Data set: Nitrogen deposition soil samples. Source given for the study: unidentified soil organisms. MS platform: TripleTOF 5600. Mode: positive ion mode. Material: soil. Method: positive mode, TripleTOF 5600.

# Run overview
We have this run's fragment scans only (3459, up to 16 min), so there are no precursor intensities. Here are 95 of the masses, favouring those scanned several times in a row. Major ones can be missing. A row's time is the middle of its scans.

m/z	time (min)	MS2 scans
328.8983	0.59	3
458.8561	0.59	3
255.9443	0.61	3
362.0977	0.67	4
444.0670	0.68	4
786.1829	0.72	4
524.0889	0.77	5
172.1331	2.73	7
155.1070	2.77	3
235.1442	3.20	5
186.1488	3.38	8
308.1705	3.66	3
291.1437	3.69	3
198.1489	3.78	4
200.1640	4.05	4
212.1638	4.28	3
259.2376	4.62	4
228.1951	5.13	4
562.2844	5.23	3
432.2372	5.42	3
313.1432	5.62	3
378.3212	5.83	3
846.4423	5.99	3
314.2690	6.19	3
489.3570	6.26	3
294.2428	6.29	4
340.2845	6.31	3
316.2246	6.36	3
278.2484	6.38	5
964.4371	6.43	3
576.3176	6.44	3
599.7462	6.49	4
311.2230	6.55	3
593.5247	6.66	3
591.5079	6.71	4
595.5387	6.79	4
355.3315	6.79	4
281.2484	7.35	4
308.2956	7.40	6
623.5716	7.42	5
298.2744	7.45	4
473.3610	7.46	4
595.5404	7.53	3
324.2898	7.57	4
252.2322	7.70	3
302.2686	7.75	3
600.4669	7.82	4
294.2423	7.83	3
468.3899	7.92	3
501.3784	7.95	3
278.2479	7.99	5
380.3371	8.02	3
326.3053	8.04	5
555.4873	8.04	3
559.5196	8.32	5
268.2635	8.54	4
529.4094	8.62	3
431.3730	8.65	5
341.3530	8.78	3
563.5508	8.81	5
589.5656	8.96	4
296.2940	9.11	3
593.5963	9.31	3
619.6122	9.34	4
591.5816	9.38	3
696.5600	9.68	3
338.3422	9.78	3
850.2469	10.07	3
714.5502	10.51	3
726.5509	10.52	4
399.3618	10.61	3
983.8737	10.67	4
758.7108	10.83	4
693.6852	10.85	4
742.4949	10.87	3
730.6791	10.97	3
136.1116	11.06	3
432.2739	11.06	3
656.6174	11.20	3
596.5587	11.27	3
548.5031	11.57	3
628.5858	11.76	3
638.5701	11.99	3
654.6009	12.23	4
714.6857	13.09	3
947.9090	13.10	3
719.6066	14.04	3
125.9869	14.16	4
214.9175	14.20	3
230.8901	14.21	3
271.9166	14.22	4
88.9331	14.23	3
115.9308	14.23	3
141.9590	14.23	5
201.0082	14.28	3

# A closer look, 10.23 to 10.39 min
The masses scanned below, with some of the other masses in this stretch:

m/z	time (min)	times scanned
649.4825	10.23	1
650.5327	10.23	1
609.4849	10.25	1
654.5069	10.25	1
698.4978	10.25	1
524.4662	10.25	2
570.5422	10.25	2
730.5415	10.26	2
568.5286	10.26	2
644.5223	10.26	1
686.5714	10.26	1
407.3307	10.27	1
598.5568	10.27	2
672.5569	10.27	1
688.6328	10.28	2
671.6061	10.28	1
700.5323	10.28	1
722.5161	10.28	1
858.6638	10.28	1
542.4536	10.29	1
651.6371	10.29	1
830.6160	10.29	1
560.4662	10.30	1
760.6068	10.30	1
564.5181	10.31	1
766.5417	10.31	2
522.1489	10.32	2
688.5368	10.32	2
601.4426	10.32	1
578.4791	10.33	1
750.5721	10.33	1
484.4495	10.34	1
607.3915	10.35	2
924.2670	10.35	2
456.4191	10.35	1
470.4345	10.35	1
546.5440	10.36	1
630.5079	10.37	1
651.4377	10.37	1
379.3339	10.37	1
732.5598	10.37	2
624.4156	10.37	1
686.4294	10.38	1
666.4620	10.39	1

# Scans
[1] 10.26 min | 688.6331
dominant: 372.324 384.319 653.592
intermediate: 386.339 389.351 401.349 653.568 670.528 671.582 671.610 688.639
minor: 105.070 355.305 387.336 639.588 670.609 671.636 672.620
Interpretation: Losses from the precursor: NH3 to 671.610. Small ions: 105.070 C8H9+.

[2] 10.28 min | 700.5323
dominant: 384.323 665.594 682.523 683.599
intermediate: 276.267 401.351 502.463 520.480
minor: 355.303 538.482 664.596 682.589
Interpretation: Best ion formula, uncertain: C39H74NO9+.
Fragment ions: 682.523: C39H72NO8+ | 538.482: C33H64NO4+ | 502.463: C33H60NO2+ | 355.303: C25H39O+ | 276.267: C19H34N+

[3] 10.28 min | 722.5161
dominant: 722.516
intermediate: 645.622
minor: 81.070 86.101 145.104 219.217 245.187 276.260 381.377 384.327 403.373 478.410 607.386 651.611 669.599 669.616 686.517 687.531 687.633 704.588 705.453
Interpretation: Best ion formula, uncertain: C39H73NNaO9+. Another ion of the same compound would help confirm this.

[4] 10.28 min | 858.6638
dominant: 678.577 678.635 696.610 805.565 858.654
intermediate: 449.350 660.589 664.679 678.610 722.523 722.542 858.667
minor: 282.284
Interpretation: Tentatively the lipid HexCer 42:2;O5 (C48H91NO11, [M+H]+).
Fragment ions: 858.667: C48H92NO11+ (precursor) | 722.542: C38H76NO11+ | 696.610: C42H82NO6+ | 678.635: C47H82O2+• | 678.610: C42H80NO5+ | 678.577: C42H78O6+• | 449.350: C24H49O7+

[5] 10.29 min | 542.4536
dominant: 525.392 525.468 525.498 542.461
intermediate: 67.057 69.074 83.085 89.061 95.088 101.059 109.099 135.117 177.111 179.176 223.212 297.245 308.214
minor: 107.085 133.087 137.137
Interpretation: Small ions: 135.117 C10H15+, 107.085 C8H11+, 89.061 C4H9O2+, 83.085 C6H11+.

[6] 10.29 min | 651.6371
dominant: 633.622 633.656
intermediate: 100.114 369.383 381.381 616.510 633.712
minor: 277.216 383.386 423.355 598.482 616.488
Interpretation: The ion is C41H83N2O3+. A better scan would help confirm this.

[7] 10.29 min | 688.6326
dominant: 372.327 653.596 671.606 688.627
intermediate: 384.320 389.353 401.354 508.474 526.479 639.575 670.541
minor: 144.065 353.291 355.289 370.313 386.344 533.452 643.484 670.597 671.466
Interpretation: Losses from the precursor: NH3 to 671.606, H2O + NH3 to 653.596. Ranked ion formulas (unconfirmed): C43H82N3O3+ 0.57. If C43H82N3O3+: assigned ions: 671.606 C43H79N2O3+, 653.596 C43H77N2O2+, 508.474 C32H62NO3+, 401.354 C26H45N2O+, 389.353 C25H45N2O+, 386.344 C26H44NO+, 372.327 C25H42NO+, 370.313 C25H40NO+, 144.065 C6H10NO3+.

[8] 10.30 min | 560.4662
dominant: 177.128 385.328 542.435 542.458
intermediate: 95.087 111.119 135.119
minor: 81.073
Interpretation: Best ion formula, uncertain: C35H62NO4+.
Fragment ions: 542.458: C35H60NO3+ | 542.435: C35H58O4+• | 177.128: C12H17O+

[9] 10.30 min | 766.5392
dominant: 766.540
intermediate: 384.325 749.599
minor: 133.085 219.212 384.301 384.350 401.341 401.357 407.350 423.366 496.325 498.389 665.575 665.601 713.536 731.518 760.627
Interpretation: Best ion formula, uncertain: C41H77NNaO10+. Another ion of the same compound would help confirm this.

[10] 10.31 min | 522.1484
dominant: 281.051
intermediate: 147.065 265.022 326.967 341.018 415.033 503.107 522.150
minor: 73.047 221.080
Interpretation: Likely siloxane background ion.

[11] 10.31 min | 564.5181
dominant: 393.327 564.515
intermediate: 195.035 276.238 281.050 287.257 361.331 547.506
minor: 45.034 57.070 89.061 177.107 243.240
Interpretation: Small ions: 89.061 C4H9O2+, 57.070 C4H9+.

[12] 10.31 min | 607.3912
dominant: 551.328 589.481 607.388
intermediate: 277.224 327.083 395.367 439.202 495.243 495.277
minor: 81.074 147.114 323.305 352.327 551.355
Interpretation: Best ion formula, uncertain: C38H56O4P+. A better scan would help confirm this.

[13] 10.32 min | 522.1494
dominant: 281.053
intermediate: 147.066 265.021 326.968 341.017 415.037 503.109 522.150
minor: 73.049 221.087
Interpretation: Likely siloxane background ion.

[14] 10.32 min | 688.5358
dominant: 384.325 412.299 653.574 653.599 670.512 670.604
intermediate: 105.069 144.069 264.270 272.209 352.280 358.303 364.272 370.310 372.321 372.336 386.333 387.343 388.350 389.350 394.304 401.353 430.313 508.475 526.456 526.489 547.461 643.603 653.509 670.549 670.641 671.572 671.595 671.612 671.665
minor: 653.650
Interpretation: Losses from the precursor: C6H10O5 to 526.489, C6H12O6 to 508.475.

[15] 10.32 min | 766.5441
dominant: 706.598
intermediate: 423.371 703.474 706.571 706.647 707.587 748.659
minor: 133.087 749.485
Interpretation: Best ion formula, uncertain: C41H77NNaO10+. Another ion of the same compound would help confirm this.

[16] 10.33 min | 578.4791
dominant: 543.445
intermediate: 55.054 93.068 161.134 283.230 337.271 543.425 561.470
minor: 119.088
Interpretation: Best ion formula, uncertain: C35H64NO5+.
Fragment ions: 543.445: C35H59O4+ | 161.134: C12H17+ | 55.054: C4H7+

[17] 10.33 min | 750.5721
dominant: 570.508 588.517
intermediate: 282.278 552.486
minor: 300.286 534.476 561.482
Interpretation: Tentatively the lipid HexCer 34:0;O5 (C40H79NO11, [M+H]+).
Fragment ions: 588.517: C34H70NO6+ | 570.508: C34H68NO5+ | 534.476: C30H64NO6+ | 282.278: C18H36NO+

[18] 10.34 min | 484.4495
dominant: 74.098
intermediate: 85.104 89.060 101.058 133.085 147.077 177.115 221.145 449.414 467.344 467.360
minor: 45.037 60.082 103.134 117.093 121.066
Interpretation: Losses from the precursor: H2O + NH3 to 449.414. Small ions: 121.066 C8H9O+, 89.060 C4H9O2+, 74.098 C4H12N+.

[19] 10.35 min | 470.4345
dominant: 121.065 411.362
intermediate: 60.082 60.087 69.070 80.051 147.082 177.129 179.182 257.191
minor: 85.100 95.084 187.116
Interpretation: C32H56NO+ fits the precursor's mass; [M+H]+ of C32H55NO. Structure not assigned.
Fragment ions: 411.362: C29H47O+ | 257.191: C18H25O+ | 177.129: C12H17O+ | 147.082: C10H11O+ | 121.065: C8H9O+ | 85.100: C6H13+ | 80.051: C5H6N+ | 69.070: C5H9+ | 60.082: C3H10N+

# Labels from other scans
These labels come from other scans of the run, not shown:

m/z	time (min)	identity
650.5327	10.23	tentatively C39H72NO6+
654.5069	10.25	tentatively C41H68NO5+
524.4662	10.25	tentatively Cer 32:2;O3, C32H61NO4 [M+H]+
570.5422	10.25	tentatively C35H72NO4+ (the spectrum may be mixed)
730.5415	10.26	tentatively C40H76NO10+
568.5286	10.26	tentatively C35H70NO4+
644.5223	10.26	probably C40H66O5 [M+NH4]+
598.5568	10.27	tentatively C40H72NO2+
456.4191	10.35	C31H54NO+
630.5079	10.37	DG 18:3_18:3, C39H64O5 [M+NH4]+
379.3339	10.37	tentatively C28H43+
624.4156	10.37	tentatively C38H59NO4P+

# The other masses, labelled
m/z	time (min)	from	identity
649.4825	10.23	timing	probably [M+Na]+ of the molecule that gives 644.5223 (C40H66O5)
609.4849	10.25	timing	probably [M+H-H2O]+ of the molecule that gives 644.5223 (C40H66O5)
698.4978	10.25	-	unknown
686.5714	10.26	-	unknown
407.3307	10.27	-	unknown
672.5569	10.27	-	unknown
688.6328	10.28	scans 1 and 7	unknown
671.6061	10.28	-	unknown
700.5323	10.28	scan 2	tentatively C39H74NO9+
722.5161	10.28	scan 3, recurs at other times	tentatively C39H73NNaO9+ (perhaps background, or a peak's tail)
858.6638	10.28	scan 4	tentatively HexCer 42:2;O5, C48H91NO11 [M+H]+
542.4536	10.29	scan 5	unknown
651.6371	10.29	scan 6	probably C41H83N2O3+
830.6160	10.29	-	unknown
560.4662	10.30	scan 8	tentatively C35H62NO4+
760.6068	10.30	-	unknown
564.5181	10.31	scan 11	unknown
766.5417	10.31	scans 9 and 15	tentatively C41H77NNaO10+
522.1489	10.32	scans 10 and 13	probably a siloxane background ion
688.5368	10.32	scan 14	unknown
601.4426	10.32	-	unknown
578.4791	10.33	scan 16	tentatively C35H64NO5+
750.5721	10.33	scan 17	tentatively HexCer 34:0;O5, C40H79NO11 [M+H]+
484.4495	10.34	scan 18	unknown
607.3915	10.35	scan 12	tentatively C38H56O4P+
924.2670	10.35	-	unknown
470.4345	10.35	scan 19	probably C32H55NO [M+H]+
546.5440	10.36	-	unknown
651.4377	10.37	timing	probably [M+K]+ of the molecule that gives 630.5079 (DG 18:3_18:3)
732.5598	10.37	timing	probably [M+H-H2O]+ of the molecule that gives 750.5721 (tentatively HexCer 34:0;O5)
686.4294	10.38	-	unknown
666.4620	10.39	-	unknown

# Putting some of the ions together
- At 10.26 min, 3 masses probably come from one molecule, C40H66O5: 644.5223 [M+NH4]+, 649.4825 [M+Na]+ and 609.4849 [M+H-H2O]+.
- At 10.33 min, 2 masses probably come from one molecule, tentatively HexCer 34:0;O5 (C40H79NO11): 750.5721 [M+H]+ and 732.5598 [M+H-H2O]+.
- At 10.37 min, 2 masses probably come from one molecule, DG 18:3_18:3 (C39H64O5): 630.5079 [M+NH4]+ and 651.4377 [M+K]+.